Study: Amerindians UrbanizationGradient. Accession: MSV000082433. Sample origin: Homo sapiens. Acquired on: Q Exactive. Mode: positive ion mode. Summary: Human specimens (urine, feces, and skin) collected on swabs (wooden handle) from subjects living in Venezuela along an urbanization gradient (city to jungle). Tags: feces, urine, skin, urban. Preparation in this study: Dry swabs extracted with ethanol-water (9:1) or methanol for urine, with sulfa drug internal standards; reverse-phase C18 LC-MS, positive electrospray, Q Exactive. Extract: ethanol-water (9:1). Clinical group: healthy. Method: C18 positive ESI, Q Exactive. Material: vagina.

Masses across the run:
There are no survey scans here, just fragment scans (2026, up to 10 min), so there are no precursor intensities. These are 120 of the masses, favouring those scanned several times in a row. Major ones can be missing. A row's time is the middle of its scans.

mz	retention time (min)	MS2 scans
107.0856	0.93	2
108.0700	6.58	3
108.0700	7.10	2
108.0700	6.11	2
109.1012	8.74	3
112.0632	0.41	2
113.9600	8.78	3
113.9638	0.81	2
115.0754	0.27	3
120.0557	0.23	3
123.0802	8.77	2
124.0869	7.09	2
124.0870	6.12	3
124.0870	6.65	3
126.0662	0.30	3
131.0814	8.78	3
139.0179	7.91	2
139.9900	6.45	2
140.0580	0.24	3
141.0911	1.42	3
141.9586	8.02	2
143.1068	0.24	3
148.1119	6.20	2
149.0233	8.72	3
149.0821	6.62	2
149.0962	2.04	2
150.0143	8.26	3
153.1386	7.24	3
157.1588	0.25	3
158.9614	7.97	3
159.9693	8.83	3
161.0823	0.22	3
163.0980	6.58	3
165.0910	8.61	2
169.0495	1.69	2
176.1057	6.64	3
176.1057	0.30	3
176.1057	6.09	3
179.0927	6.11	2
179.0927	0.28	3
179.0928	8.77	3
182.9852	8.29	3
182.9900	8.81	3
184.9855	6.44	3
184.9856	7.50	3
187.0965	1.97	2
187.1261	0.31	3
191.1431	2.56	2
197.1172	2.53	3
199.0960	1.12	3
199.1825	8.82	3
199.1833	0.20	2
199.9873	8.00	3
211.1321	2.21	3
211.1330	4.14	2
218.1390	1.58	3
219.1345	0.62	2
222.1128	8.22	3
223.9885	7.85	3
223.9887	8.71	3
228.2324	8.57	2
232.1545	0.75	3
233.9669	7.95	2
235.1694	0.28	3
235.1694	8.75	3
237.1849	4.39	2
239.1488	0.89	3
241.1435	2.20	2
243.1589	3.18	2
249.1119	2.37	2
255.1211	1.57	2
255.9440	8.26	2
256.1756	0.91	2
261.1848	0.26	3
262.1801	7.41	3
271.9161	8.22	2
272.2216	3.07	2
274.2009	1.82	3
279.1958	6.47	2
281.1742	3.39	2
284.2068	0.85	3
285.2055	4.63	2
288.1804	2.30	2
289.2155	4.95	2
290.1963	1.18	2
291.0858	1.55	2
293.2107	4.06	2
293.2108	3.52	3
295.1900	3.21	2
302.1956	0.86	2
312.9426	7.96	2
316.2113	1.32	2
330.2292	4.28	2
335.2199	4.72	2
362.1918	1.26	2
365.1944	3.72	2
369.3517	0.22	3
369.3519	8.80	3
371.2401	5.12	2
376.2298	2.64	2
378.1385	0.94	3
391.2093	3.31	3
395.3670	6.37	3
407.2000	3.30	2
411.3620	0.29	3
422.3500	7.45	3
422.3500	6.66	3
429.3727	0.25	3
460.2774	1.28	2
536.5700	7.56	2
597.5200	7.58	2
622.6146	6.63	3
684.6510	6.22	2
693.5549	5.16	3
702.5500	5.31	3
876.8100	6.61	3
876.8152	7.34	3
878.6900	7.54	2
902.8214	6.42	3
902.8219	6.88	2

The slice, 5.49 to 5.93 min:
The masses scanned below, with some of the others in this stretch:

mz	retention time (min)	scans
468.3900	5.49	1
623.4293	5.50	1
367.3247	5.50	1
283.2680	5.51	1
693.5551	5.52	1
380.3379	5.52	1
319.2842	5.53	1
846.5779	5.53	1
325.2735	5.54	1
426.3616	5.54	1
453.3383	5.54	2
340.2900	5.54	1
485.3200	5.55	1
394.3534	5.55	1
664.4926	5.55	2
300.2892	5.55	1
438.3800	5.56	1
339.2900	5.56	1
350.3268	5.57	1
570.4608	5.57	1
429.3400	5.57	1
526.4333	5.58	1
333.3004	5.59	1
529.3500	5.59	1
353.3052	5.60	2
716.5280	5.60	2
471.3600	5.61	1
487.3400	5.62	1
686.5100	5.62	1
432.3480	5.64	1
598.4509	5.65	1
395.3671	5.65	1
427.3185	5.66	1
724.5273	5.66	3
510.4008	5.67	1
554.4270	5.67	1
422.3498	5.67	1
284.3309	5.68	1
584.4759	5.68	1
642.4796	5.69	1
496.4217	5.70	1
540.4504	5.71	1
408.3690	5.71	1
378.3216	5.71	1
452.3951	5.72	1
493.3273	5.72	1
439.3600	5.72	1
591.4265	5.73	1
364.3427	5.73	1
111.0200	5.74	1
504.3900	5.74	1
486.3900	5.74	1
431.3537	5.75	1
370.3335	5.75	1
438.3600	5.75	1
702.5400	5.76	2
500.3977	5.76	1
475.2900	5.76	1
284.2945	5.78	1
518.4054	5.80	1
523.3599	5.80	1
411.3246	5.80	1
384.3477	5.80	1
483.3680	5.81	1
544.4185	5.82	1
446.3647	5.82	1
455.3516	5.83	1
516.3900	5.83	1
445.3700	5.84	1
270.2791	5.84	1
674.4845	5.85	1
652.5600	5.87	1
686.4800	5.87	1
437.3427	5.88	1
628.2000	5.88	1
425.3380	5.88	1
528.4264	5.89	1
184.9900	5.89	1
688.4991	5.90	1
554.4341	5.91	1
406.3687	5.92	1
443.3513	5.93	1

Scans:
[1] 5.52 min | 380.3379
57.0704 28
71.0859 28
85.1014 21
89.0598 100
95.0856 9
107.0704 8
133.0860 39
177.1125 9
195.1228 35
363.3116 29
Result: Likely 3,6,9,12-Tetraoxatetracosan-1-ol, CCCCCCCCCCCCOCCOCCOCCOCCO or a close isomer (C20H42O5, [M+NH4]+). Estimated probability 0.78. Class: Organooxygen compounds.
Peak formulas, by exact mass: 57.0704 = C4H9+ | 71.0859 = C5H11+ | 85.1014 = C6H13+ | 95.0856 = C7H11+ | 107.0704 = C4H11O3+ | 195.1228 = C8H19O5+ | 363.3116 = C20H43O5+ loss of NH3

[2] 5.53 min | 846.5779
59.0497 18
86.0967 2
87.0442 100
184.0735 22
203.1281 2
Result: Small ions: 87.0442 C4H7O2+, 59.0497 C3H7O+. Formula: undetermined. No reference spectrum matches.

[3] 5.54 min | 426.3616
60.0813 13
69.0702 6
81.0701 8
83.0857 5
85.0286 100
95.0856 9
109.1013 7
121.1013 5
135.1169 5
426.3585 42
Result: Small ions: 109.1013 C8H13+, 95.0856 C7H11+, 85.0286 C4H5O2+, 81.0701 C6H9+, 69.0702 C5H9+, 60.0813 C3H10N+. Commonly read as 85.0286 (the acylcarnitine marker), though other structures fit. Formula: undetermined. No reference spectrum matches.

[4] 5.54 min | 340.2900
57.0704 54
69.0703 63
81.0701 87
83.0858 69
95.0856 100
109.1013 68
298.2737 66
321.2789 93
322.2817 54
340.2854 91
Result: Small ions: 109.1013 C8H13+, 95.0856 C7H11+, 83.0858 C6H11+, 81.0701 C6H9+, 69.0703 C5H9+, 57.0704 C4H9+. Formula: undetermined. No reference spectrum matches.

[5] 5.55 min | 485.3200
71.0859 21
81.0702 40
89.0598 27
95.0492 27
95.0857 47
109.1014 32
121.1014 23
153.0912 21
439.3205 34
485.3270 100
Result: Small ions: 109.1014 C8H13+, 95.0857 C7H11+, 89.0598 C4H9O2+, 81.0702 C6H9+, 71.0859 C5H11+. Commonly read as 89.0598 (polyethylene glycol unit), though other structures fit. Formula: undetermined. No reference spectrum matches.

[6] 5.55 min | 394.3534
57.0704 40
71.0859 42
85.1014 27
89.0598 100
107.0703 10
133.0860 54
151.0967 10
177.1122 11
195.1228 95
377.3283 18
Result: C21H48NO5+; most likely C21H44O5 as [M+NH4]+. No structure assigned. Estimated probability 0.98. Class: Organooxygen compounds.
Peak formulas, by exact mass: 57.0704 = C4H9+ | 71.0859 = C5H11+ | 85.1014 = C6H13+ | 107.0703 = C4H11O3+ | 151.0967 = C6H15O4+ | 195.1228 = C8H19O5+ | 377.3283 = C21H45O5+ loss of NH3

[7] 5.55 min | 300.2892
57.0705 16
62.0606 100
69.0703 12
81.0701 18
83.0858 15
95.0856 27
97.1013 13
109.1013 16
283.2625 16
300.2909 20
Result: Lipid: NAE 16:0 (C18H37NO2, [M+H]+).
Peak formulas, by exact mass: 57.0705 = C4H9+ | 62.0606 = C2H8NO+ | 69.0703 = C5H9+ | 81.0701 = C6H9+ | 83.0858 = C6H11+ | 95.0856 = C7H11+ | 97.1013 = C7H13+ | 109.1013 = C8H13+ | 283.2625 = C18H35O2+ loss of NH3 | 300.2909 = precursor

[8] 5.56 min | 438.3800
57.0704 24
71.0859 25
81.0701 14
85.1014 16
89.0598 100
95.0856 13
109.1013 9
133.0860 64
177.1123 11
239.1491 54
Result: C23H52NO6+; most likely C23H48O6 as [M+NH4]+. No structure assigned. Estimated probability 0.92. Class: Organooxygen compounds.
Peak formulas, by exact mass: 57.0704 = C4H9+ | 71.0859 = C5H11+ | 81.0701 = C6H9+ | 85.1014 = C6H13+ | 95.0856 = C7H11+ | 109.1013 = C8H13+ | 239.1491 = C10H23O6+
Ranked candidates for C23H48O6 [M+NH4]+: 2-[2-[2-[2-(2-tridecoxyethoxy)ethoxy]ethoxy]ethoxy]ethanol, CCCCCCCCCCCCCOCCOCCOCCOCCOCCO 49% | something else 51%

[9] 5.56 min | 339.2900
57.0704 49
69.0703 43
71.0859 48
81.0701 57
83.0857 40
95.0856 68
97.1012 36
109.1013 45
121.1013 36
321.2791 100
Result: Precursor ion composition C21H39O3+; no structure assigned.
Peak formulas, by exact mass: 57.0704 = C4H9+ | 69.0703 = C5H9+ | 71.0859 = C5H11+ | 81.0701 = C6H9+ | 83.0857 = C6H11+ | 95.0856 = C7H11+ | 97.1012 = C7H13+ | 109.1013 = C8H13+ | 321.2791 = C21H37O2+ loss of H2O

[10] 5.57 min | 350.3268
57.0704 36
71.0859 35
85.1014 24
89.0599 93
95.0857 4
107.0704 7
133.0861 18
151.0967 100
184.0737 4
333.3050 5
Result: [M+NH4]+ of C19H40O4; a weak lead is 2-[2-(2-tridecoxyethoxy)ethoxy]ethanol, CCCCCCCCCCCCCOCCOCCOCCO or something close to it. Estimated probability 0.58. Class: Organooxygen compounds.
Peak formulas, by exact mass: 57.0704 = C4H9+ | 71.0859 = C5H11+ | 85.1014 = C6H13+ | 107.0704 = C4H11O3+ | 151.0967 = C6H15O4+

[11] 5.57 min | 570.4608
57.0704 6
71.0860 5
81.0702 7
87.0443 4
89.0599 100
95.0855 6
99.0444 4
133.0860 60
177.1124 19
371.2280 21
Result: C29H64NO9+; most likely C29H60O9 as [M+NH4]+. No structure assigned. Estimated probability 0.92. Class: Organooxygen compounds.
Peak formulas, by exact mass: 57.0704 = C4H9+ | 71.0860 = C5H11+ | 81.0702 = C6H9+ | 87.0443 = C4H7O2+ | 89.0599 = C4H9O2+ | 95.0855 = C7H11+ | 99.0444 = C5H7O2+ | 177.1124 = C8H17O4+ | 371.2280 = C16H35O9+
Ranked candidates for C29H60O9 [M+NH4]+: CCCCCCCCCCCC(C)OCCOCCOCCOCCOCCOCCOCCOCCO 26% | CCCCCCCCCCCCCOCCOCCOCCOCCOCCOCCOCCOCCO 14% | CCCCCCCCCCC(CC)OCCOCCOCCOCCOCCOCCOCCOCCO (in silico) 4% | CCCCCCC(CCCCCC)OCCOCCOCCOCCOCCOCCOCCOCCO (in silico) 3% | something else 53%

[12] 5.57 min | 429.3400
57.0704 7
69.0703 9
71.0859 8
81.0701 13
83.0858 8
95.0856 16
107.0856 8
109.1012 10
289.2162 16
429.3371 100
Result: Small ions: 109.1012 C8H13+, 107.0856 C8H11+, 95.0856 C7H11+, 83.0858 C6H11+, 81.0701 C6H9+, 71.0859 C5H11+, 69.0703 C5H9+, 57.0704 C4H9+. Formula: undetermined. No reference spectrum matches.

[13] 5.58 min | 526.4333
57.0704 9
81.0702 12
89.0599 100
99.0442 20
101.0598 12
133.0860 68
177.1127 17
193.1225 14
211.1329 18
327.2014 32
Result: C27H60NO8+; most likely C27H56O8 as [M+NH4]+. No structure assigned. Estimated probability 0.89. Class: Organooxygen compounds.
Peak formulas, by exact mass: 57.0704 = C4H9+ | 81.0702 = C6H9+ | 99.0442 = C5H7O2+ | 101.0598 = C5H9O2+ | 193.1225 = C12H17O2+ | 211.1329 = C12H19O3+ | 327.2014 = C14H31O8+
Ranked candidates for C27H56O8 [M+NH4]+: CCCCCCCCCCCCCOCCOCCOCCOCCOCCOCCOCCO 19% | CCCCCCCCCCCC(C)OCCOCCOCCOCCOCCOCCOCCO (in silico) 10% | something else 71%

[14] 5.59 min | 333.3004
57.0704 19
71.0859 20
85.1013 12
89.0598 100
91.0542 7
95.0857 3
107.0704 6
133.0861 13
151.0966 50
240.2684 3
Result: Elutes with scan 10, and together they fit one molecule, C19H40O4, as [M+NH4]+ there and [M+H]+ here. [M+H]+ of C19H40O4; a weak lead is 2-[2-(2-tridecoxyethoxy)ethoxy]ethanol, CCCCCCCCCCCCCOCCOCCOCCO or something close to it. Estimated probability 0.64. Class: Organooxygen compounds.
Peak formulas, by exact mass: 57.0704 = C4H9+ | 71.0859 = C5H11+ | 85.1013 = C6H13+ | 91.0542 = C7H7+ | 107.0704 = C4H11O3+ | 151.0966 = C6H15O4+

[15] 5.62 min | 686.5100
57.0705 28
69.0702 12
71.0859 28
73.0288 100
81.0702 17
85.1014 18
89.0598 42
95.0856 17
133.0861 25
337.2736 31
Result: C34H72NO12+; most likely C34H68O12 as [M+NH4]+. No structure assigned. A better scan would help confirm this. Estimated probability 0.81.
Peak formulas, by exact mass: 57.0705 = C4H9+ | 69.0702 = C5H9+ | 71.0859 = C5H11+ | 73.0288 = C3H5O2+ | 81.0702 = C6H9+ | 85.1014 = C6H13+ | 89.0598 = C4H9O2+ | 95.0856 = C7H11+ | 337.2736 = C21H37O3+
Ranked candidates for C34H68O12 [M+NH4]+: CCCCCCCCCCCCCOCCOCCOCCOCCOCCOCCOCCOCCOCCOCCC(=O)O 12% | CCCCCCCCCCCCCOCCOCCOCCOCCOCCOCCOCCOCCOCCOCCOC=O (in silico) 9% | something else 79%

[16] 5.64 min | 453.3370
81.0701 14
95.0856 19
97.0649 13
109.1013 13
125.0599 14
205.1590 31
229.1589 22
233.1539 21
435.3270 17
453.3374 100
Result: Ion formula C30H45O3+; adduct and structure open. Estimated probability 0.92.
Peak formulas, by exact mass: 81.0701 = C6H9+ | 95.0856 = C7H11+ | 97.0649 = C6H9O+ | 109.1013 = C8H13+ | 125.0599 = C7H9O2+ | 205.1590 = C14H21O+ | 229.1589 = C16H21O+ | 233.1539 = C15H21O2+ | 435.3270 = C30H43O2+ loss of H2O | 453.3374 = precursor

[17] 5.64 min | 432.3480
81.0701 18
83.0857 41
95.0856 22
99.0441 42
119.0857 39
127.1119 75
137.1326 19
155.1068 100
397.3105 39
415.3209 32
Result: Tentative composition C27H46NO3+. Another ion of the same compound would help confirm this. Estimated probability 0.71.
Peak formulas, by exact mass: 81.0701 = C6H9+ | 83.0857 = C6H11+ | 95.0856 = C7H11+ | 99.0441 = C5H7O2+ | 119.0857 = C9H11+ | 127.1119 = C8H15O+ | 137.1326 = C10H17+ | 155.1068 = C9H15O2+ | 397.3105 = C27H41O2+ loss of H2O + NH3 | 415.3209 = C27H43O3+ loss of NH3

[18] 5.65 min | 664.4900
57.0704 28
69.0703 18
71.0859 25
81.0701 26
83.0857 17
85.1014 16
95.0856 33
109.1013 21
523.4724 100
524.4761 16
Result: Lipid: PE 30:0 (C35H70NO8P, [M+H]+). Only the total of carbons and double bonds is known.
Peak formulas, by exact mass: 57.0704 = C4H9+ | 69.0703 = C5H9+ | 71.0859 = C5H11+ | 81.0701 = C6H9+ | 83.0857 = C6H11+ | 85.1014 = C6H13+ | 95.0856 = C7H11+ | 109.1013 = C8H13+ | 523.4724 = C33H63O4+

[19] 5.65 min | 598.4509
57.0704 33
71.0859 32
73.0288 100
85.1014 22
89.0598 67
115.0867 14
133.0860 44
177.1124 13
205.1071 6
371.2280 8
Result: C30H64NO10+; most likely C30H60O10 as [M+NH4]+. No structure assigned. Estimated probability 0.98. Class: Carboxylic acids and derivatives.
Peak formulas, by exact mass: 57.0704 = C4H9+ | 71.0859 = C5H11+ | 73.0288 = C3H5O2+ | 85.1014 = C6H13+ | 89.0598 = C4H9O2+ | 177.1124 = C8H17O4+ | 205.1071 = C9H17O5+ | 371.2280 = C16H35O9+
Ranked candidates for C30H60O10 [M+NH4]+: CCCCCCCCCCCCCOCCOCCOCCOCCOCCOCCOCCOCCOC=O (in silico) 18% | CCCCCCCCCCCCCOCCOCCOCCOCCOCCOCCOCCOCCC(=O)O 4% | something else 78%

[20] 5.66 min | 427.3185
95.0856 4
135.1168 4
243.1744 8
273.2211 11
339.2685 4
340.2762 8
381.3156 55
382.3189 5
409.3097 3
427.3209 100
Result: C28H43O3+; most likely C28H42O3 as [M+H]+. No structure assigned. Estimated probability 0.99.
Peak formulas, by exact mass: 95.0856 = C7H11+ | 135.1168 = C10H15+ | 243.1744 = C17H23O+ | 273.2211 = C19H29O+ | 339.2685 = C24H35O+ loss of C4H8O2 | 340.2762 = C24H36O+• | 381.3156 = C27H41O+ loss of CH2O2 | 409.3097 = C28H41O2+ loss of H2O | 427.3209 = precursor
Ranked candidates for C28H42O3 [M+H]+: CC1(C)CCCC2(C)C1CCC1(C)C3CCC4(C)CCC(C(=O)O)CC4C3=CC(=O)C12 31% | something else 69%

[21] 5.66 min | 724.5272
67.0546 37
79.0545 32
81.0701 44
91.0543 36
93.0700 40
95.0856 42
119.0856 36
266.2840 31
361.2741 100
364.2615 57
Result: Ion formula C41H75NO7P+; adduct and structure open. Estimated probability 1.00. Class: Glycerophospholipids.
Peak formulas, by exact mass: 67.0546 = C5H7+ | 79.0545 = C6H7+ | 81.0701 = C6H9+ | 91.0543 = C7H7+ | 93.0700 = C7H9+ | 95.0856 = C7H11+ | 119.0856 = C9H11+ | 266.2840 = C18H36N+ | 361.2741 = C23H37O3+

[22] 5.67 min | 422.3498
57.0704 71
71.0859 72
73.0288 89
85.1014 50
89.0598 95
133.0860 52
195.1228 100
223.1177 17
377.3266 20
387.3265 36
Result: C22H48NO6+; most likely C22H44O6 as [M+NH4]+. No structure assigned. Estimated probability 0.90. Class: Carboxylic acids and derivatives.
Peak formulas, by exact mass: 57.0704 = C4H9+ | 71.0859 = C5H11+ | 73.0288 = C3H5O2+ | 85.1014 = C6H13+ | 195.1228 = C8H19O5+ | 223.1177 = C9H19O6+ | 377.3266 = C21H45O5+ loss of CH3NO
Ranked candidates for C22H44O6 [M+NH4]+: CCCCCCCCCCCCCOCCOCCOCCOCCOC=O (in silico) 20% | something else 80%

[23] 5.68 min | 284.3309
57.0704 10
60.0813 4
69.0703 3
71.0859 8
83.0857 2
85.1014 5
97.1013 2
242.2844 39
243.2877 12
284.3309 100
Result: Ion formula C19H42N+; adduct and structure open. Estimated probability 1.00. Class: Organonitrogen compounds.
Peak formulas, by exact mass: 57.0704 = C4H9+ | 60.0813 = C3H10N+ | 69.0703 = C5H9+ | 71.0859 = C5H11+ | 83.0857 = C6H11+ | 85.1014 = C6H13+ | 97.1013 = C7H13+ | 242.2844 = C16H36N+ loss of C3H6 | 284.3309 = precursor

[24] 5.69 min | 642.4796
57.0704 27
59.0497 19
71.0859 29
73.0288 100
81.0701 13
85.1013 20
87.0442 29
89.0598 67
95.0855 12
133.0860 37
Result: C32H68NO11+; most likely C32H64O11 as [M+NH4]+. No structure assigned. Estimated probability 0.96.
Peak formulas, by exact mass: 57.0704 = C4H9+ | 59.0497 = C3H7O+ | 71.0859 = C5H11+ | 73.0288 = C3H5O2+ | 81.0701 = C6H9+ | 85.1013 = C6H13+ | 87.0442 = C4H7O2+ | 89.0598 = C4H9O2+ | 95.0855 = C7H11+
Ranked candidates for C32H64O11 [M+NH4]+: CCCCCCCCCCCCCOCCOCCOCCOCCOCCOCCOCCOCCOCCOC=O (in silico) 15% | CCCCCCCCCCCCCOCCOCCOCCOCCOCCOCCOCCOCCOCCC(=O)O 5% | something else 80%

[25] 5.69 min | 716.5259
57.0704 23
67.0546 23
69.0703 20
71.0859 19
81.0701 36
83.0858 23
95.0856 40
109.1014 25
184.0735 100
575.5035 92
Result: Ion formula C39H75NO8P+; adduct and structure open. Estimated probability 1.00. Class: Glycerophospholipids.
Peak formulas, by exact mass: 57.0704 = C4H9+ | 67.0546 = C5H7+ | 69.0703 = C5H9+ | 71.0859 = C5H11+ | 81.0701 = C6H9+ | 83.0858 = C6H11+ | 95.0856 = C7H11+ | 109.1014 = C8H13+ | 184.0735 = C5H15NO4P+ | 575.5035 = C37H67O4+

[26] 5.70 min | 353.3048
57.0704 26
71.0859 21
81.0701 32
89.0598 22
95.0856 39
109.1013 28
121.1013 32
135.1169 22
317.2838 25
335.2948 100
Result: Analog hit: FA 18:1;O2 | [M+H-H2O]+ | delta +56.0626 | +C4H8. That gives C22H41O3+. Suggests C4H8 more (longer chain). The formula is firmer than the structure.
Peak formulas, by exact mass: 57.0704 = C4H9+ | 71.0859 = C5H11+ | 81.0701 = C6H9+ | 95.0856 = C7H11+ | 109.1013 = C8H13+ | 135.1169 = C10H15+ | 317.2838 = C22H37O+ loss of 2 H2O | 335.2948 = C22H39O2+ loss of H2O

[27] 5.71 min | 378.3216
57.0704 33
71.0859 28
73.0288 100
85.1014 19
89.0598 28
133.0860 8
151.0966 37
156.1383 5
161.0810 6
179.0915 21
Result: C20H44NO5+; most likely C20H40O5 as [M+NH4]+. No structure assigned. Estimated probability 0.97.
Peak formulas, by exact mass: 57.0704 = C4H9+ | 71.0859 = C5H11+ | 73.0288 = C3H5O2+ | 85.1014 = C6H13+ | 151.0966 = C6H15O4+ | 156.1383 = C9H18NO+ | 161.0810 = C7H13O4+ | 179.0915 = C7H15O5+
Ranked candidates for C20H40O5 [M+NH4]+: CCCCCCCCCCCCCOCCOCCOCCOC=O (in silico) 17% | something else 83%

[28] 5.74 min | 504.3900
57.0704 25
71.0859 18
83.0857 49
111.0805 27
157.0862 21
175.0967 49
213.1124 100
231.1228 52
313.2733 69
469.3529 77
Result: C27H54NO7+; most likely C27H50O7 as [M+NH4]+. No structure assigned. Estimated probability 0.97. Class: Glycerolipids.
Peak formulas, by exact mass: 57.0704 = C4H9+ | 71.0859 = C5H11+ | 83.0857 = C6H11+ | 111.0805 = C7H11O+ | 157.0862 = C8H13O3+ | 175.0967 = C8H15O4+ | 213.1124 = C11H17O4+ | 231.1228 = C11H19O5+ | 313.2733 = C19H37O3+ | 469.3529 = C27H49O6+ loss of H2O + NH3

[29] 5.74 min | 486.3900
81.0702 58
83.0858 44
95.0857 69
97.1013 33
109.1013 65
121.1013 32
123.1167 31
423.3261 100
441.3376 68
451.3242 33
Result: Small ions: 123.1167 C9H15+, 109.1013 C8H13+, 97.1013 C7H13+, 95.0857 C7H11+, 83.0858 C6H11+, 81.0702 C6H9+. Formula: undetermined. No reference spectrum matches.

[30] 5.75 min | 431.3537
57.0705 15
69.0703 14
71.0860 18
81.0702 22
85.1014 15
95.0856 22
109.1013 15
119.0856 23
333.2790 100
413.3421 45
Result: Tentative composition C28H47O3+. Estimated probability 0.81.
Peak formulas, by exact mass: 57.0705 = C4H9+ | 69.0703 = C5H9+ | 71.0860 = C5H11+ | 81.0702 = C6H9+ | 85.1014 = C6H13+ | 95.0856 = C7H11+ | 109.1013 = C8H13+ | 119.0856 = C9H11+ | 333.2790 = C22H37O2+ loss of C6H10O | 413.3421 = C28H45O2+ loss of H2O

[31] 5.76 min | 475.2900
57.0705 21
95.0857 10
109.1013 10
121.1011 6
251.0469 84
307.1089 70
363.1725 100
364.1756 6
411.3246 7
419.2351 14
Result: Small ions: 109.1013 C8H13+, 95.0857 C7H11+, 57.0705 C4H9+. Formula: undetermined. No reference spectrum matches.

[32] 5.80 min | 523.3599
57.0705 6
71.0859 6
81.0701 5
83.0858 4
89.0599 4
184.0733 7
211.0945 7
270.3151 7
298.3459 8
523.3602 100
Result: Small ions: 89.0599 C4H9O2+, 83.0858 C6H11+, 81.0701 C6H9+, 71.0859 C5H11+, 57.0705 C4H9+. Commonly read as 89.0599 (polyethylene glycol unit), though other structures fit. Formula: undetermined. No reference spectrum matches.

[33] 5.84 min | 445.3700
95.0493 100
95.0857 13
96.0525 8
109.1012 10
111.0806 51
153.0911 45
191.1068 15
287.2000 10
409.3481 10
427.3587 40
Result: C29H49O3+; most likely C29H48O3 as [M+H]+. No structure assigned. Estimated probability 0.70.
Peak formulas, by exact mass: 95.0493 = C6H7O+ | 95.0857 = C7H11+ | 109.1012 = C8H13+ | 111.0806 = C7H11O+ | 153.0911 = C9H13O2+ | 191.1068 = C12H15O2+ | 287.2000 = C19H27O2+ | 409.3481 = C29H45O+ loss of 2 H2O | 427.3587 = C29H47O2+ loss of H2O

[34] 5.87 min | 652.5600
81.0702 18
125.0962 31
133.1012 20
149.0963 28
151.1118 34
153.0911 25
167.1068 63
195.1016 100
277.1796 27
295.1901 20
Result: Small ions: 81.0702 C6H9+. Formula: undetermined. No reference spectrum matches.

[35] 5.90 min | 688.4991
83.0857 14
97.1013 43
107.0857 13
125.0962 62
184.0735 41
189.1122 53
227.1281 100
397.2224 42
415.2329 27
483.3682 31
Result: Small ions: 107.0857 C8H11+, 97.1013 C7H13+, 83.0857 C6H11+. Tentative formulas, best first: C37H70NO10+, score 0.41. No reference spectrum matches.

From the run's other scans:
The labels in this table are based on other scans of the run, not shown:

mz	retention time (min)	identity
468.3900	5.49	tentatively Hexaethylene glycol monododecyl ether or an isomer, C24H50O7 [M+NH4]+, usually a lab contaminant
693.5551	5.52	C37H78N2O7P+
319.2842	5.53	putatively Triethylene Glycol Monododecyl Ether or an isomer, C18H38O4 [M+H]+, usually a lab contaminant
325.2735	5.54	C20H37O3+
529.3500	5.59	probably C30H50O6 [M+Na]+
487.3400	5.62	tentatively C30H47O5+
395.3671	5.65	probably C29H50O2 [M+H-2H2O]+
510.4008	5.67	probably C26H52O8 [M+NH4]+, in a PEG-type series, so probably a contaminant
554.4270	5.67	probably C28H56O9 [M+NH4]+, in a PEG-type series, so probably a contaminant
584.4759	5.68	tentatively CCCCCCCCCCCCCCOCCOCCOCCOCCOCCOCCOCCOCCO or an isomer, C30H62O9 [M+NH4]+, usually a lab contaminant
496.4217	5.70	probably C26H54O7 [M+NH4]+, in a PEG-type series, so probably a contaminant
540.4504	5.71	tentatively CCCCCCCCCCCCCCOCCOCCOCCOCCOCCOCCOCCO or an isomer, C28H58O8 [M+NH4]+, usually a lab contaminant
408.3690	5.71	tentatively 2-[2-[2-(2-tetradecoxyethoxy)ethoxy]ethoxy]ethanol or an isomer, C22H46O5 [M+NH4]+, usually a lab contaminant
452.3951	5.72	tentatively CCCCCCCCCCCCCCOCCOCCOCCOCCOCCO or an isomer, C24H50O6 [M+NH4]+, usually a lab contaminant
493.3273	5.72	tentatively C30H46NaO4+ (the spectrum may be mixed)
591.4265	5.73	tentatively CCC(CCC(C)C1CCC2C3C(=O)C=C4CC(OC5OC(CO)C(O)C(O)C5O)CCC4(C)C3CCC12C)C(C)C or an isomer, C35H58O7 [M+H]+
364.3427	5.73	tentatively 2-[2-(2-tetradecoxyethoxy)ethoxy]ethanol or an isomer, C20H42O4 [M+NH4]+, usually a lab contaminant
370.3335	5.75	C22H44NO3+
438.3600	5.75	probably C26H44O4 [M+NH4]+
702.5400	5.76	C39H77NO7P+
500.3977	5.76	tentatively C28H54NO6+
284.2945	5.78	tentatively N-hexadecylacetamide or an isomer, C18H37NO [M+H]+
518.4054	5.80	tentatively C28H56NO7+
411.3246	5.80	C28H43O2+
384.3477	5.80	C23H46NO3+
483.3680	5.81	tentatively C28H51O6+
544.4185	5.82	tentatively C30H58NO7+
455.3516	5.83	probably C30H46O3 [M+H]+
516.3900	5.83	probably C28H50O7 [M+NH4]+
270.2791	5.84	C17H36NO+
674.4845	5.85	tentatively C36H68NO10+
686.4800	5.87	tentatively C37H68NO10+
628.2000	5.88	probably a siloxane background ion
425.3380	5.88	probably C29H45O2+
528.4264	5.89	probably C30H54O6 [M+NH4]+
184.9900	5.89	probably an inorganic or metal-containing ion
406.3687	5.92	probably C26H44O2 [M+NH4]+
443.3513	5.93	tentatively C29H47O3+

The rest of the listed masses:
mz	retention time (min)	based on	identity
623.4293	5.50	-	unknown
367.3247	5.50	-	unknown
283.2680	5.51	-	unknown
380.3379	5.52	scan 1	likely 3,6,9,12-Tetraoxatetracosan-1-ol or an isomer, C20H42O5 [M+NH4]+, usually a lab contaminant
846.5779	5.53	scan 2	unknown
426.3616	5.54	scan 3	unknown
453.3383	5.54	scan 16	C30H45O3+
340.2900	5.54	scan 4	unknown
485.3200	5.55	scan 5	unknown
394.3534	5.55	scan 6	probably C21H44O5 [M+NH4]+
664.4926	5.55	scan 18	PE 30:0, C35H70NO8P [M+H]+
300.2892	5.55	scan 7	NAE 16:0, C18H37NO2 [M+H]+
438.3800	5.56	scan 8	probably C23H48O6 [M+NH4]+
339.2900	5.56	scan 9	C21H39O3+
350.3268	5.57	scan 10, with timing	probably [M+NH4]+ of the molecule that gives 333.3004 (tentatively 2-[2-(2-tridecoxyethoxy)ethoxy]ethanol or an isomer), usually a lab contaminant
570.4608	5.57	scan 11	probably C29H60O9 [M+NH4]+
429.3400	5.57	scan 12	unknown
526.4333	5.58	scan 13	probably C27H56O8 [M+NH4]+
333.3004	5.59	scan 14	tentatively 2-[2-(2-tridecoxyethoxy)ethoxy]ethanol or an isomer, C19H40O4 [M+H]+, usually a lab contaminant
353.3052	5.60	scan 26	C22H41O3+
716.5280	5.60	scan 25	C39H75NO8P+
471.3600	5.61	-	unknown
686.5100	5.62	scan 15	probably C34H68O12 [M+NH4]+, in a PEG-type series, so probably a contaminant
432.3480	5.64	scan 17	tentatively C27H46NO3+
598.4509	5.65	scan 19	probably C30H60O10 [M+NH4]+, in a PEG-type series, so probably a contaminant
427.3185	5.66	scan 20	probably C28H42O3 [M+H]+
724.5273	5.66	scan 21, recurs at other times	C41H75NO7P+ (perhaps background, or a peak's tail)
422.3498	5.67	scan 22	probably C22H44O6 [M+NH4]+
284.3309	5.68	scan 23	C19H42N+
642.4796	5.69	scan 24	probably C32H64O11 [M+NH4]+, in a PEG-type series, so probably a contaminant
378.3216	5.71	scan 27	probably C20H40O5 [M+NH4]+
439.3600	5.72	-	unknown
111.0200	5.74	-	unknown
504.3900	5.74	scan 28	probably C27H50O7 [M+NH4]+
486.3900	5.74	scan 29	unknown
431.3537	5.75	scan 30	tentatively C28H47O3+
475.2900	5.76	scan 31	unknown
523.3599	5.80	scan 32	unknown
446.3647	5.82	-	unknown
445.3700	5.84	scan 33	probably C29H48O3 [M+H]+
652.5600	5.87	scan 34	unknown
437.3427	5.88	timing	probably [M+H-H2O]+ of the molecule that gives 455.3516 (C30H46O3)
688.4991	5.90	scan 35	unknown
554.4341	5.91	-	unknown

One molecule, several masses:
- At 5.59 min, 2 masses probably come from one molecule, tentatively 2-[2-(2-tridecoxyethoxy)ethoxy]ethanol or an isomer (C19H40O4), usually a lab contaminant: 333.3004 [M+H]+ and 350.3268 [M+NH4]+.
- At 5.83 min, 2 masses probably come from one molecule, C30H46O3: 455.3516 [M+H]+ and 437.3427 [M+H-H2O]+.